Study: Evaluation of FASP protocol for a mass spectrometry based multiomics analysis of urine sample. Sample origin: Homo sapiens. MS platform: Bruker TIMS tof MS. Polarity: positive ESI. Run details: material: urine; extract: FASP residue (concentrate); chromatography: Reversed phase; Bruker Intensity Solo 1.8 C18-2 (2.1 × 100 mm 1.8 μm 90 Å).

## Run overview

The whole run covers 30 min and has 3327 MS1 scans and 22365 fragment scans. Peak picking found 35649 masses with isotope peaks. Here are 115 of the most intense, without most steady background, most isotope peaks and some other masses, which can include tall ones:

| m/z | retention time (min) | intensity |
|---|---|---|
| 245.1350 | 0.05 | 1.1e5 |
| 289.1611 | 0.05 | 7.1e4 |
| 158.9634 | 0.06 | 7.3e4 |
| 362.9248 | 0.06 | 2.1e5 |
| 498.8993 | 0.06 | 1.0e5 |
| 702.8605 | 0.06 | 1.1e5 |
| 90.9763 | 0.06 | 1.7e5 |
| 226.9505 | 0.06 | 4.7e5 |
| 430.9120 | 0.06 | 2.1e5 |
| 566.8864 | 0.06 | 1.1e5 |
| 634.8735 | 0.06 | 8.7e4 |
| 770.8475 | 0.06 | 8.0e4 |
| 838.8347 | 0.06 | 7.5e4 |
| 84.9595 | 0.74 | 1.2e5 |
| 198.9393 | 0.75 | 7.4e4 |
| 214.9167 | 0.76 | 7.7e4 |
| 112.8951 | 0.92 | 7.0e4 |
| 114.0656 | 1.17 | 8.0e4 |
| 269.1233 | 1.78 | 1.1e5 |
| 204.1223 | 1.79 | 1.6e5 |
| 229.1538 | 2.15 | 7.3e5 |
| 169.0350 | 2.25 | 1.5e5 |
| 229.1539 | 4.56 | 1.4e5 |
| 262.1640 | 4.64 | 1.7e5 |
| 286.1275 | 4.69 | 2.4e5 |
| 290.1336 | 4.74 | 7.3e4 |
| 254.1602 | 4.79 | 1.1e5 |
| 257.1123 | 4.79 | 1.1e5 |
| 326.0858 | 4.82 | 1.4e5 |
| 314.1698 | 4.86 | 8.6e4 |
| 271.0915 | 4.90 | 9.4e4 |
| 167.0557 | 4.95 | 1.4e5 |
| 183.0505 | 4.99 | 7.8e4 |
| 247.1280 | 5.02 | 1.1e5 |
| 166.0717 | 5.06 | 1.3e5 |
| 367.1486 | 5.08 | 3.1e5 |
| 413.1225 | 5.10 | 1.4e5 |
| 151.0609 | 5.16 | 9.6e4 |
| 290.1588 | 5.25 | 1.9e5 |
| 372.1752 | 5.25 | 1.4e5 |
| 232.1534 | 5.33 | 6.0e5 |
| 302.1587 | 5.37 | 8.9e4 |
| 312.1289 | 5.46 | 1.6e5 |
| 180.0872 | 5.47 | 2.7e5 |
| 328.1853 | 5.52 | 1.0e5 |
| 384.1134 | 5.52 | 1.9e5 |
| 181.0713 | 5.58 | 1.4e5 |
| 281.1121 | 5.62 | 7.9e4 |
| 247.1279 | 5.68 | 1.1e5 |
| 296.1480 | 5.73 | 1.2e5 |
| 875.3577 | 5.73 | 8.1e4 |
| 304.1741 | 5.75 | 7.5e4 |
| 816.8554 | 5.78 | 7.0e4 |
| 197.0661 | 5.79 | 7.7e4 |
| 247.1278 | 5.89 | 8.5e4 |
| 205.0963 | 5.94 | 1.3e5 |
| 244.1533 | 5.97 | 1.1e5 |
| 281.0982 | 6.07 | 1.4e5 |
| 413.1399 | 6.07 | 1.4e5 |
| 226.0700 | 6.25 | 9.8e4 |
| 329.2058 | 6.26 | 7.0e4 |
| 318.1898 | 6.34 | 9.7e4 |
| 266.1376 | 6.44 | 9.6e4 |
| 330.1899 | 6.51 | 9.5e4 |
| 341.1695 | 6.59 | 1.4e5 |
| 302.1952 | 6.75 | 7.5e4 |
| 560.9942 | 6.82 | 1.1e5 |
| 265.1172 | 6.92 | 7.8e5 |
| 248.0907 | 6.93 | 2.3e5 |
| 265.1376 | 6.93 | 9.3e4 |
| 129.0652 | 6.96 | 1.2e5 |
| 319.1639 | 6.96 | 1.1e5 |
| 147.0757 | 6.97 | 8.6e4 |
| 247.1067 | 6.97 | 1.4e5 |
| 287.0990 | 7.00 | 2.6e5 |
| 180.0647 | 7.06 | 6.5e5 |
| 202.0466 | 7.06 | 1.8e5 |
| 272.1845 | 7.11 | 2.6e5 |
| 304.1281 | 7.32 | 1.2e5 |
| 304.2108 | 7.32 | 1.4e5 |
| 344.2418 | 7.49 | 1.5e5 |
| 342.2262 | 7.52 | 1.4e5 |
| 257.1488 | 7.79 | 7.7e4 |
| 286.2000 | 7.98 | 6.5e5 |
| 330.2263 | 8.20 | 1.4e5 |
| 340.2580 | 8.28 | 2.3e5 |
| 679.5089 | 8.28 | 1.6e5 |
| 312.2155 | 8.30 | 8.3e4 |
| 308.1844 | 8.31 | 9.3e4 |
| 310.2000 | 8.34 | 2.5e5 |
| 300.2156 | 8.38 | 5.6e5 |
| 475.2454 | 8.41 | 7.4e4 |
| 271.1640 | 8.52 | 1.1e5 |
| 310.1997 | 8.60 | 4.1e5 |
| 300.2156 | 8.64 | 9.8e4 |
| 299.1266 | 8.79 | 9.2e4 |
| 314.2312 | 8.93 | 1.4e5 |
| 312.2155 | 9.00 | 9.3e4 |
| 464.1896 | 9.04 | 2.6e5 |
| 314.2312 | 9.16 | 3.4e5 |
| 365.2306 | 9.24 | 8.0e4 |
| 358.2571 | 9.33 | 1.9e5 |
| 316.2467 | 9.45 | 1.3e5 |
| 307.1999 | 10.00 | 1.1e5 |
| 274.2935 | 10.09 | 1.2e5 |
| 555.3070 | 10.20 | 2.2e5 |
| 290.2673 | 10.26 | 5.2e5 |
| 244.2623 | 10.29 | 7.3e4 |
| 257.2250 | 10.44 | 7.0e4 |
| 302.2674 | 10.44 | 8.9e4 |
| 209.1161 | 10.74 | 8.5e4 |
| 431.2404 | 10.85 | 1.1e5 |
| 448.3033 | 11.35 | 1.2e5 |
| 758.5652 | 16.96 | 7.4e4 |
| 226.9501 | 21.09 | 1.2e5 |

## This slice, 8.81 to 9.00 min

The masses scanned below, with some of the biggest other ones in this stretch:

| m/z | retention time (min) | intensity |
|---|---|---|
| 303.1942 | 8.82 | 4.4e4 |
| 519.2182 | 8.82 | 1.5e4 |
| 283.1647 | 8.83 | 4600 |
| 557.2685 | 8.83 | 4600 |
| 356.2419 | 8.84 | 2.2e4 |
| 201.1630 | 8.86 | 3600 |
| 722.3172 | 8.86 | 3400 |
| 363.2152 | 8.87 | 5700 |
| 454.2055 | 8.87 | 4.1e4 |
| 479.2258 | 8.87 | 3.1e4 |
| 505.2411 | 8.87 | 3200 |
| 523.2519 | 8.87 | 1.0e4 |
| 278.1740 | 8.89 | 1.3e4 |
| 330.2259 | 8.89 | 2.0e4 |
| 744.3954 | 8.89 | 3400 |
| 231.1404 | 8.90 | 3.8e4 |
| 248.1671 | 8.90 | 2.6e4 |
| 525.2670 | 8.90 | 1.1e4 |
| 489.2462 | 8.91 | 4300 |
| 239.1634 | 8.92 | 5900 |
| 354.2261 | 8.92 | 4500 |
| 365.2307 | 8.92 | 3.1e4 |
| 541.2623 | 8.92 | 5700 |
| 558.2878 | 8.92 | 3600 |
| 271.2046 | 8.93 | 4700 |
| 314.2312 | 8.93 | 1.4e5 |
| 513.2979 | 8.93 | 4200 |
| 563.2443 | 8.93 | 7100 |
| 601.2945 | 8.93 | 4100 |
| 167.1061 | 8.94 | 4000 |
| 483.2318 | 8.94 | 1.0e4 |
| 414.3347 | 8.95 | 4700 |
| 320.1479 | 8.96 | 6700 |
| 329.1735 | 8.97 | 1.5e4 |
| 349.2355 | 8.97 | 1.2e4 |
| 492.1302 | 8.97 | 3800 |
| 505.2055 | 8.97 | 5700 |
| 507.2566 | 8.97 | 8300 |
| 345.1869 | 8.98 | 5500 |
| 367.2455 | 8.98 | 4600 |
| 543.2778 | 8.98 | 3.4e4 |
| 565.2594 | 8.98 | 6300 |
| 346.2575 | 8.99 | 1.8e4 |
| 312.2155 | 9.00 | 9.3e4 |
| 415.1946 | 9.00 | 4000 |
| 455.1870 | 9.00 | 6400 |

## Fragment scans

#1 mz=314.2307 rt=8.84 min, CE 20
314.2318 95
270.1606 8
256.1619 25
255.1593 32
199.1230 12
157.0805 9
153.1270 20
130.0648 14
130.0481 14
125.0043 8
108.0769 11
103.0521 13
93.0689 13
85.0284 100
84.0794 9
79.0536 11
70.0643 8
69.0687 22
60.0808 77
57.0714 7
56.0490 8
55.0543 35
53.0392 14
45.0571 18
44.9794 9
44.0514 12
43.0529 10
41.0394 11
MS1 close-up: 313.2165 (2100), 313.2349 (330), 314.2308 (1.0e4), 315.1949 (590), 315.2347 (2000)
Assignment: Level 3: CAR 10:1 | C17H31NO4 | [M+H]+.
Assigned peaks:
  41.0394: C3H5+
  53.0392: C4H5+
  55.0543: C4H7+
  56.0490: C3H6N+
  60.0808: C3H10N+
  69.0687: C5H9+
  70.0643: C4H8N+
  79.0536: C6H7+
  85.0284: C4H5O2+
  93.0689: C7H9+
  130.0648: C9H8N+
  153.1270: C10H17O+
  314.2318: C17H32NO4+ (precursor)

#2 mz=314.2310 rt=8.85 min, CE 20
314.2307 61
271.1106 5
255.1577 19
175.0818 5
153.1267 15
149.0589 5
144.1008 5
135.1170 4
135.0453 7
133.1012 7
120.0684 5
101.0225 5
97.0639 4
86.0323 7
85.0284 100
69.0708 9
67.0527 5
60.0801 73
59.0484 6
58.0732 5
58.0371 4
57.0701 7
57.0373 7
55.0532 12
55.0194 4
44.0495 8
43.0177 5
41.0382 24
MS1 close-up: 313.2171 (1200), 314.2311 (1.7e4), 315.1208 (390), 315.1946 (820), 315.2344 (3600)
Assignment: [M+H]+ of CAR 10:1, C17H31NO4 (rule-based lipid annotation).
Assigned peaks:
  41.0382: C3H5+
  43.0177: C2H3O+
  44.0495: C2H6N+
  55.0532: C4H7+
  57.0701: C4H9+
  59.0484: C3H7O+
  60.0801: C3H10N+
  85.0284: C4H5O2+
  97.0639: C6H9O+
  101.0225: C4H5O3+
  133.1012: C10H13+
  135.1170: C10H15+
  144.1008: C7H14NO2+
  149.0589: C9H9O2+
  153.1267: C10H17O+
  255.1577: C14H23O4+ loss of C3H9N
  314.2307: C17H32NO4+ (precursor)

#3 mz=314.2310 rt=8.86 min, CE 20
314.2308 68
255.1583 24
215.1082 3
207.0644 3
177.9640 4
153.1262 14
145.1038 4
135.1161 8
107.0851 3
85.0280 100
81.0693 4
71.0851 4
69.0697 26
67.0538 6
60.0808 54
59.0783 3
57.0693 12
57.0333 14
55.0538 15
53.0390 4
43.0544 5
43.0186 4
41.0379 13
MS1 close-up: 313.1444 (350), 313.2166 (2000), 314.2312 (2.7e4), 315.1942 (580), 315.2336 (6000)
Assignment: Lipid: CAR 10:1 (C17H31NO4, [M+H]+).
Assigned peaks:
  41.0379: C3H5+
  43.0544: C3H7+
  53.0390: C4H5+
  55.0538: C4H7+
  57.0333: C3H5O+
  57.0693: C4H9+
  60.0808: C3H10N+
  67.0538: C5H7+
  69.0697: C5H9+
  81.0693: C6H9+
  85.0280: C4H5O2+
  135.1161: C10H15+
  153.1262: C10H17O+
  255.1583: C14H23O4+ loss of C3H9N
  314.2308: C17H32NO4+ (precursor)

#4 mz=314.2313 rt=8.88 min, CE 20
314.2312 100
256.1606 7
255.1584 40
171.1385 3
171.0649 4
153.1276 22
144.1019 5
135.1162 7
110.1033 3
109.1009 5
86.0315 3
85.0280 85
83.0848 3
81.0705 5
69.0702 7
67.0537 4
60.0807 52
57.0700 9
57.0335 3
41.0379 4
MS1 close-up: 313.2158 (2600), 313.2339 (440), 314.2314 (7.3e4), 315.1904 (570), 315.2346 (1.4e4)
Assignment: Level 3: CAR 10:1 | C17H31NO4 | [M+H]+. The chain is known only by its carbons and double bonds.
Assigned peaks:
  41.0379: C3H5+
  57.0700: C4H9+
  60.0807: C3H10N+
  67.0537: C5H7+
  69.0702: C5H9+
  81.0705: C6H9+
  85.0280: C4H5O2+
  109.1009: C8H13+
  135.1162: C10H15+
  144.1019: C7H14NO2+
  153.1276: C10H17O+
  171.0649: C8H11O4+
  255.1584: C14H23O4+ loss of C3H9N
  314.2312: C17H32NO4+ (precursor)

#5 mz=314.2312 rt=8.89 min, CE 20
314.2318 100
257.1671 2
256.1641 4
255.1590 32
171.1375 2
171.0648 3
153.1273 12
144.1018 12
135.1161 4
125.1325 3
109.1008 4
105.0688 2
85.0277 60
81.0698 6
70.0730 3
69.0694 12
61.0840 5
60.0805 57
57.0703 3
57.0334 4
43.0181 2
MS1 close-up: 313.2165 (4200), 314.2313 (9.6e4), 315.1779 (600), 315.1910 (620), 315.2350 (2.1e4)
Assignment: Lipid: CAR 10:1 (C17H31NO4, [M+H]+).
Assigned peaks:
  43.0181: C2H3O+
  57.0334: C3H5O+
  57.0703: C4H9+
  60.0805: C3H10N+
  69.0694: C5H9+
  81.0698: C6H9+
  85.0277: C4H5O2+
  109.1008: C8H13+
  125.1325: C9H17+
  135.1161: C10H15+
  144.1018: C7H14NO2+
  153.1273: C10H17O+
  171.0648: C8H11O4+
  255.1590: C14H23O4+ loss of C3H9N
  314.2318: C17H32NO4+ (precursor)

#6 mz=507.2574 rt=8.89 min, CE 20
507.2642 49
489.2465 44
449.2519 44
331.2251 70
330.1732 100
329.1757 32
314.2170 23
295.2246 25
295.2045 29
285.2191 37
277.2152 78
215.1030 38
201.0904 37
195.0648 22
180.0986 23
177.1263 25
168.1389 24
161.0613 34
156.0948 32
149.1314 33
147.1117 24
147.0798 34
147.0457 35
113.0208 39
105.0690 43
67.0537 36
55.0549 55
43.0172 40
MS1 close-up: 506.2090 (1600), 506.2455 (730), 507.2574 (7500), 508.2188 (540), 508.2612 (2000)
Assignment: Best ion formula, uncertain: C27H39O9+. Another ion of the same compound would help confirm this.
Assigned peaks:
  43.0172: C2H3O+
  55.0549: C4H7+
  67.0537: C5H7+
  105.0690: C8H9+
  147.0798: C10H11O+
  149.1314: C11H17+
  177.1263: C12H17O+
  195.0648: C10H11O4+
  201.0904: C13H13O2+
  277.2152: C18H29O2+
  285.2191: C20H29O+
  295.2045: C21H27O+
  295.2246: C18H31O3+
  331.2251: C21H31O3+
  449.2519: C25H37O7+ loss of C2H2O2
  489.2465: C27H37O8+ loss of H2O

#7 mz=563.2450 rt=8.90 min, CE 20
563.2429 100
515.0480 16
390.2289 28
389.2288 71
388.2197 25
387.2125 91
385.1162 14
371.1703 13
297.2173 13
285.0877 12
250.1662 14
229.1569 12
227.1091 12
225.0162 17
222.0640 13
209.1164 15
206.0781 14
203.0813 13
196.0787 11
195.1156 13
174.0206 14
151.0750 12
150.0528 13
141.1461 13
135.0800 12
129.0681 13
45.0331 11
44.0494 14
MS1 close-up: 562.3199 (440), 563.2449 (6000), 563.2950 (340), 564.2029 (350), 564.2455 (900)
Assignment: Best ion formula, uncertain: C27H40NaO11+. This scan alone may not settle the call.
Assigned peaks:
  45.0331: C2H5O+
  135.0800: C9H11O+
  151.0750: C9H11O2+
  195.1156: C15H15+
  209.1164: C12H17O3+
  222.0640: C13H11NaO2+•
  229.1569: C16H21O+
  297.2173: C19H30NaO+
  387.2125: C21H32NaO5+
  388.2197: C21H33NaO5+•
  389.2288: C21H34NaO5+
  563.2429: C27H40NaO11+ (precursor)

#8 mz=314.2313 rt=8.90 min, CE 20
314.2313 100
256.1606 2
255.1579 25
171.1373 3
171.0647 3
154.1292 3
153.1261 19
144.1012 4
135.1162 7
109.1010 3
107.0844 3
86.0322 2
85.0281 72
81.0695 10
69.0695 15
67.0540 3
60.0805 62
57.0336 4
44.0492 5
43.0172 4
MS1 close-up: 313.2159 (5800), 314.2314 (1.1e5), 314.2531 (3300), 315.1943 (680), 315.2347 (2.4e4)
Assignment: acylcarnitine; CAR 10:1; C17H31NO4; [M+H]+. The chain is known only by its carbons and double bonds.
Assigned peaks:
  43.0172: C2H3O+
  44.0492: C2H6N+
  57.0336: C3H5O+
  60.0805: C3H10N+
  69.0695: C5H9+
  81.0695: C6H9+
  85.0281: C4H5O2+
  107.0844: C8H11+
  109.1010: C8H13+
  135.1162: C10H15+
  144.1012: C7H14NO2+
  153.1261: C10H17O+
  171.1373: C10H19O2+
  255.1579: C14H23O4+ loss of C3H9N
  314.2313: C17H32NO4+ (precursor)

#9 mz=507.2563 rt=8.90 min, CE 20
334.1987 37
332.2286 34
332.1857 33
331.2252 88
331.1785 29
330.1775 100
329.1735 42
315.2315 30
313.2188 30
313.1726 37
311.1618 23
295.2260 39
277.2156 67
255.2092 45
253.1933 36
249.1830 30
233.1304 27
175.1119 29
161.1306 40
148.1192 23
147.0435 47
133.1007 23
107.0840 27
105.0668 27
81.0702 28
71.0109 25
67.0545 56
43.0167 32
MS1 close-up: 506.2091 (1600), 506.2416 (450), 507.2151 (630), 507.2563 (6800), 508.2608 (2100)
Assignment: Best ion formula, uncertain: C27H39O9+.
Assigned peaks:
  43.0167: C2H3O+
  67.0545: C5H7+
  81.0702: C6H9+
  133.1007: C10H13+
  147.0435: C9H7O2+
  175.1119: C12H15O+
  249.1830: C16H25O2+
  253.1933: C19H25+
  255.2092: C19H27+
  277.2156: C18H29O2+
  295.2260: C18H31O3+
  311.1618: C20H23O3+
  315.2315: C21H31O2+
  329.1735: C20H25O4+
  331.2252: C21H31O3+

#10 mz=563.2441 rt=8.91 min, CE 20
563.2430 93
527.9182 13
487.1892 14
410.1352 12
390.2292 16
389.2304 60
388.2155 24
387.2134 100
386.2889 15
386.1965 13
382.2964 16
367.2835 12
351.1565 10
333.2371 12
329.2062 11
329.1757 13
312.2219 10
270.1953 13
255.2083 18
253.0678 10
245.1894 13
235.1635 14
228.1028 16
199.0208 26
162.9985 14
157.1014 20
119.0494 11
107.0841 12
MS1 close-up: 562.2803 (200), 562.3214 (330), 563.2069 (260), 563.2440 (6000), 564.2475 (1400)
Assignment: Best ion formula, uncertain: C27H40NaO11+. This scan alone may not settle the call.
Assigned peaks:
  119.0494: C8H7O+
  157.1014: C12H13+
  199.0208: C6H8NaO6+
  245.1894: C17H25O+
  253.0678: C10H14NaO6+
  270.1953: C17H27NaO+•
  329.2062: C19H30NaO3+
  351.1565: C20H24NaO4+
  387.2134: C21H32NaO5+
  389.2304: C23H33O5+
  563.2430: C27H40NaO11+ (precursor)

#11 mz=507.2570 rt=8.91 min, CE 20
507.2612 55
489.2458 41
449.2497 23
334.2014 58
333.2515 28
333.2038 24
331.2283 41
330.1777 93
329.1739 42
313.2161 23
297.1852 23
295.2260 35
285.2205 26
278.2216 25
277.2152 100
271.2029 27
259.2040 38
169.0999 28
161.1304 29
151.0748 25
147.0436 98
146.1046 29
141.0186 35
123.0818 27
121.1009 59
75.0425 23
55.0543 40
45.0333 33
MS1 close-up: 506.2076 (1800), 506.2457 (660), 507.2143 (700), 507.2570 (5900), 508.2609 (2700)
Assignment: Precursor loses H2O to 489.2458. Low-mass fragments fit 169.0999 C13H13+, 121.1009 C9H13+, 55.0543 C4H7+, 45.0333 C2H5O+.

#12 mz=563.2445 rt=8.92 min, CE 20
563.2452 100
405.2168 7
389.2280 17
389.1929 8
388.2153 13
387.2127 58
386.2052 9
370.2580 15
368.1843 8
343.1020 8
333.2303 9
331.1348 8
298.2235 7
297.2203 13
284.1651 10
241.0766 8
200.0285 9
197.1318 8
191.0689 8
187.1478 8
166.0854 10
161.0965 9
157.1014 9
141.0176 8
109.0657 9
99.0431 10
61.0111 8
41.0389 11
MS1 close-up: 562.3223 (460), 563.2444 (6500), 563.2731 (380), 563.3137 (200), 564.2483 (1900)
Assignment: Best ion formula, uncertain: C27H40NaO11+. This scan alone may not settle the call.
Assigned peaks:
  41.0389: C3H5+
  99.0431: C5H7O2+
  141.0176: C6H5O4+
  157.1014: C12H13+
  187.1478: C14H19+
  191.0689: C11H11O3+
  197.1318: C15H17+
  297.2203: C21H29O+
  331.1348: C13H24NaO8+
  343.1020: C15H19O9+
  386.2052: C21H31NaO5+•
  387.2127: C21H32NaO5+
  389.2280: C21H34NaO5+
  563.2452: C27H40NaO11+ (precursor)

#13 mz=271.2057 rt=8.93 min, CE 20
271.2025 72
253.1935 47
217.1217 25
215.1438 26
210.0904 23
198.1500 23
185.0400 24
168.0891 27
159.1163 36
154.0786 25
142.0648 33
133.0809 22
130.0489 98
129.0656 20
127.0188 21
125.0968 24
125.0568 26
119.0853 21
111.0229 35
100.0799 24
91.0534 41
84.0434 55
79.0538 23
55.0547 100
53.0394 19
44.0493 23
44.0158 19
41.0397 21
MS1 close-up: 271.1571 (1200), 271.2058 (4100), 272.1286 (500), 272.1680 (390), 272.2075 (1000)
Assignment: Precursor loses C4H8 to 215.1438. Low-mass fragments fit 159.1163 C12H15+, 119.0853 C9H11+, 91.0534 C7H7+, 79.0538 C6H7+, 44.0493 C2H6N+.

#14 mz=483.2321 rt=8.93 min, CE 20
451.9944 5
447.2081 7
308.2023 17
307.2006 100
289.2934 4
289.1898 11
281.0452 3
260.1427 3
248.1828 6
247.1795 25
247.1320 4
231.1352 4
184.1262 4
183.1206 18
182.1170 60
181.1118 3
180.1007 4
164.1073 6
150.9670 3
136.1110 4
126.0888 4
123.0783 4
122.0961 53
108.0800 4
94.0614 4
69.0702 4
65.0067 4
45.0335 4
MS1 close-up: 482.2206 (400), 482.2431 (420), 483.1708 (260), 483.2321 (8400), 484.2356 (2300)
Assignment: Precursor loses C6H8O6 to 307.2006. Low-mass fragments fit 122.0961 C8H12N+.

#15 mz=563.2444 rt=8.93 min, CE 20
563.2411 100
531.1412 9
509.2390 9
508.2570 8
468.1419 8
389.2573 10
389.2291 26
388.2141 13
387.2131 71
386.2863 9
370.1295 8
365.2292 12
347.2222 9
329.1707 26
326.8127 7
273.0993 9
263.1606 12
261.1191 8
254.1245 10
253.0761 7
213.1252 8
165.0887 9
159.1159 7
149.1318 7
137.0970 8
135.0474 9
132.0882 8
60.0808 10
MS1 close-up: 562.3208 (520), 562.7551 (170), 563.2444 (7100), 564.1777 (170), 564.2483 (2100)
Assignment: Best ion formula, uncertain: C27H40NaO11+.
Assigned peaks:
  149.1318: C11H17+
  159.1159: C12H15+
  165.0887: C8H14NaO2+
  213.1252: C13H18NaO+
  263.1606: C14H24NaO3+
  329.1707: C18H26NaO4+
  365.2292: C19H34NaO5+
  387.2131: C21H32NaO5+
  389.2291: C21H34NaO5+
  563.2411: C27H40NaO11+ (precursor)

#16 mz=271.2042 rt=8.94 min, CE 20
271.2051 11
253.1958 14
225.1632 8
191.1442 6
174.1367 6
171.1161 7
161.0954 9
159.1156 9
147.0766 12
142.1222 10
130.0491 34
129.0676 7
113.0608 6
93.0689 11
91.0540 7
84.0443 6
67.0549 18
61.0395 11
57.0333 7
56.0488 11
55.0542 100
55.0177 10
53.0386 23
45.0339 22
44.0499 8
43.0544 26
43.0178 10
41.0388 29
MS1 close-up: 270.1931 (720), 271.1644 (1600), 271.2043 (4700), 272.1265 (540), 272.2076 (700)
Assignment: The ion is C19H27O+. Possibly formed in the source.
Assigned peaks:
  41.0388: C3H5+
  43.0178: C2H3O+
  43.0544: C3H7+
  45.0339: C2H5O+
  53.0386: C4H5+
  55.0177: C3H3O+
  55.0542: C4H7+
  57.0333: C3H5O+
  67.0549: C5H7+
  91.0540: C7H7+
  93.0689: C7H9+
  159.1156: C12H15+
  161.0954: C11H13O+
  171.1161: C13H15+
  225.1632: C17H21+ loss of C2H6O
  271.2051: C19H27O+ (precursor)

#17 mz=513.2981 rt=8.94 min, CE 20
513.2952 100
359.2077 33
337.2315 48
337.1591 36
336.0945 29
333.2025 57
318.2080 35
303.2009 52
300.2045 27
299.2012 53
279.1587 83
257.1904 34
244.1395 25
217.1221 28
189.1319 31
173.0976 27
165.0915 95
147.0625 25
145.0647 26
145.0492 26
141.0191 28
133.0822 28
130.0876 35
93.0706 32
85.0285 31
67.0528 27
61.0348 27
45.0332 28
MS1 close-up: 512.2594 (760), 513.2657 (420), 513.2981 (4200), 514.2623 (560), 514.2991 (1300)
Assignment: Low-mass fragments fit 145.0492 C6H9O4+, 85.0285 C4H5O2+, 45.0332 C2H5O+.

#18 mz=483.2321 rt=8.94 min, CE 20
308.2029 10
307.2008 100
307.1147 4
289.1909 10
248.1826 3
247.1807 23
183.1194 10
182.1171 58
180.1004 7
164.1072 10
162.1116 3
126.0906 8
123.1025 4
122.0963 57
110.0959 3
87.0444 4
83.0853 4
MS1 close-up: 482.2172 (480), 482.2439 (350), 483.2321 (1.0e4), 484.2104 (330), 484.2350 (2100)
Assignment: Precursor loses C6H8O6 to 307.2008. Low-mass fragments fit 126.0906 C7H12NO+, 122.0963 C8H12N+.

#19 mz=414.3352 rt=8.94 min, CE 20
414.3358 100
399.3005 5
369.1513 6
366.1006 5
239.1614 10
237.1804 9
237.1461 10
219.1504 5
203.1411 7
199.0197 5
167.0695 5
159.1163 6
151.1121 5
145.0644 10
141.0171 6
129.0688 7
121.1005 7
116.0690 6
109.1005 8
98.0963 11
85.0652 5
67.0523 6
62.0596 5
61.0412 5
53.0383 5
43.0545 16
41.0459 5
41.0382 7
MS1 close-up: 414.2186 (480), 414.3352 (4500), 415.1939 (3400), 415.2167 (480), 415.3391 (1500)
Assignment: Best ion formula, uncertain: C27H44NO2+.

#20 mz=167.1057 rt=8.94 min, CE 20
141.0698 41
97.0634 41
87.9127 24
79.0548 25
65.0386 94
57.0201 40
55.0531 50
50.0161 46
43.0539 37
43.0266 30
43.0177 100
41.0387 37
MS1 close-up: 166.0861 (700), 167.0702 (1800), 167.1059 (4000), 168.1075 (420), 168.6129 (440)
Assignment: The ion is C10H15O2+.
Assigned peaks:
  41.0387: C3H5+
  43.0177: C2H3O+
  43.0539: C3H7+
  55.0531: C4H7+
  65.0386: C5H5+
  79.0548: C6H7+ loss of C4H8O2

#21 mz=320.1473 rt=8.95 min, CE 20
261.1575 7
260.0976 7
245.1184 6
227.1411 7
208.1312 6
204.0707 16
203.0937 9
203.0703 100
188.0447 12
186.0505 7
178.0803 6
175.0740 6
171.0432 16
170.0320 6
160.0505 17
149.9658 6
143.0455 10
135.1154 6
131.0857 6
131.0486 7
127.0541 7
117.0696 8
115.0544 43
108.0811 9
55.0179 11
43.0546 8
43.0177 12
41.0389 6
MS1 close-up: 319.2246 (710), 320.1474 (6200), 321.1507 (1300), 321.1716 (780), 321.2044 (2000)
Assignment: Best ion formula, uncertain: C17H22NO5+.
Assigned peaks:
  41.0389: C3H5+
  43.0177: C2H3O+
  43.0546: C3H7+
  55.0179: C3H3O+
  108.0811: C7H10N+
  115.0544: C9H7+
  117.0696: C9H9+
  127.0541: C10H7+
  131.0486: C9H7O+
  131.0857: C10H11+
  135.1154: C10H15+
  160.0505: C10H8O2+•
  171.0432: C11H7O2+
  175.0740: C11H11O2+
  203.0703: C12H11O3+

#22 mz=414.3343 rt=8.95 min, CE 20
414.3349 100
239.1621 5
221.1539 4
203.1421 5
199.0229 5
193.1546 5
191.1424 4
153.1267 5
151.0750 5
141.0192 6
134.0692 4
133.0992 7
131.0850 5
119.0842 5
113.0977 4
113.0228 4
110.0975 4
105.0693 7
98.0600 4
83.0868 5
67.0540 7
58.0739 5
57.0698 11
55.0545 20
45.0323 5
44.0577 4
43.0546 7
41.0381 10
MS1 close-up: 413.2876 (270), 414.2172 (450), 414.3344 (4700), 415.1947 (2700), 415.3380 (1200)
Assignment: Best ion formula, uncertain: C27H44NO2+.
Assigned peaks:
  41.0381: C3H5+
  43.0546: C3H7+
  45.0323: C2H5O+
  55.0545: C4H7+
  57.0698: C4H9+
  67.0540: C5H7+
  98.0600: C5H8NO+
  105.0693: C8H9+
  119.0842: C9H11+
  131.0850: C10H11+
  151.0750: C9H11O2+
  153.1267: C10H17O+
  191.1424: C13H19O+
  203.1421: C14H19O+
  414.3349: C27H44NO2+ (precursor)

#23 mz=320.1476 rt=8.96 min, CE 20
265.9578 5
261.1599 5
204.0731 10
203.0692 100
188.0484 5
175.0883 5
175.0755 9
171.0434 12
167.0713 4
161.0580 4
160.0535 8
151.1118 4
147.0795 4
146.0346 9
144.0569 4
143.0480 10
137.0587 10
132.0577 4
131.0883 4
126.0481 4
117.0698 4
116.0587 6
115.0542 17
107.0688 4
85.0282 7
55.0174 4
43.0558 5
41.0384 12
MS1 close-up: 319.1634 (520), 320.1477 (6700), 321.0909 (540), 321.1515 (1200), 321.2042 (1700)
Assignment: The ion is C17H22NO5+.
Assigned peaks:
  41.0384: C3H5+
  85.0282: C4H5O2+
  115.0542: C9H7+
  137.0587: C8H9O2+
  143.0480: C10H7O+
  151.1118: C10H15O+
  171.0434: C11H7O2+
  175.0755: C11H11O2+
  203.0692: C12H11O3+

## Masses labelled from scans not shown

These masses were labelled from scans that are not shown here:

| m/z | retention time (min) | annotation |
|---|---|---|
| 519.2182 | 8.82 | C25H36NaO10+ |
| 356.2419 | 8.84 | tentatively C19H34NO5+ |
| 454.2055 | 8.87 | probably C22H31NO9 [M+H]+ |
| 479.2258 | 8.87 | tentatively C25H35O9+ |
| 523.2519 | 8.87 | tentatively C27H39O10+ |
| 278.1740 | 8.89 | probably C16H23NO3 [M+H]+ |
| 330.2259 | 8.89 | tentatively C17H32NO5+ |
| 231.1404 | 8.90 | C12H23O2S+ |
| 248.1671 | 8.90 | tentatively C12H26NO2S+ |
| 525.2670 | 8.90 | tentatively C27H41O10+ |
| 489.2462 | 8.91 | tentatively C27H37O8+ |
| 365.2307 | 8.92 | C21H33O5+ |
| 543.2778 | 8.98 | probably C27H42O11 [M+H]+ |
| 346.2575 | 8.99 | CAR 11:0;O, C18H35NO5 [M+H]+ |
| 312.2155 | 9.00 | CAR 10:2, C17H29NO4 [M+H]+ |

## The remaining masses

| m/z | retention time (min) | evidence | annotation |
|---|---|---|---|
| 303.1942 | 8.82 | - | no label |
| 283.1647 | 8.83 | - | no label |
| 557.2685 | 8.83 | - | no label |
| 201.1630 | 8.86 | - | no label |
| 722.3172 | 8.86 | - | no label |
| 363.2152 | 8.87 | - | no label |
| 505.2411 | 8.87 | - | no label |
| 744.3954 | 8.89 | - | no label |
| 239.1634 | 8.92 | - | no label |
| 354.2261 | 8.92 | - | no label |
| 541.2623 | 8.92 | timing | probably [M+H]+ of the molecule that gives 563.2443 (tentatively C27H40O11) |
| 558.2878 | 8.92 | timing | probably [M+NH4]+ of the molecule that gives 563.2443 (tentatively C27H40O11) |
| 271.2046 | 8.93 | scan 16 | probably C19H27O+ |
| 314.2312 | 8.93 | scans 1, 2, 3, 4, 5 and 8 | CAR 10:1, C17H31NO4 [M+H]+ |
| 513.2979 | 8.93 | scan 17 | no label |
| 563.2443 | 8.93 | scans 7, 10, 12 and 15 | tentatively C27H40NaO11+, which with 541.2623 and 558.2878 fits [M+Na]+ of C27H40O11 |
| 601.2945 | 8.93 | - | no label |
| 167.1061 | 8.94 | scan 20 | C10H15O2+ |
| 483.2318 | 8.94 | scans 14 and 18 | no label |
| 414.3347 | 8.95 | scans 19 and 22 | tentatively C27H44NO2+ |
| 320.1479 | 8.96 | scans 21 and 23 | tentatively C17H22NO5+ |
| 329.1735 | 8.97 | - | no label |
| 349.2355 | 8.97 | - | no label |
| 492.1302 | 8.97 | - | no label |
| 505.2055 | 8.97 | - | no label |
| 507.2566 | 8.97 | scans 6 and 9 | tentatively C27H39O9+ |
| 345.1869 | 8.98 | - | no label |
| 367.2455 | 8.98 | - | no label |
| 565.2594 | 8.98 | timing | probably [M+Na]+ of the molecule that gives 543.2778 (C27H42O11) |
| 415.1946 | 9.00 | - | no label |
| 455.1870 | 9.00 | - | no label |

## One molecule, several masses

- At 8.93 min, 3 masses probably come from one molecule, C27H40O11: 563.2443 [M+Na]+, 541.2623 [M+H]+ and 558.2878 [M+NH4]+.
- At 8.98 min, 2 masses probably come from one molecule, C27H42O11: 543.2778 [M+H]+ and 565.2594 [M+Na]+.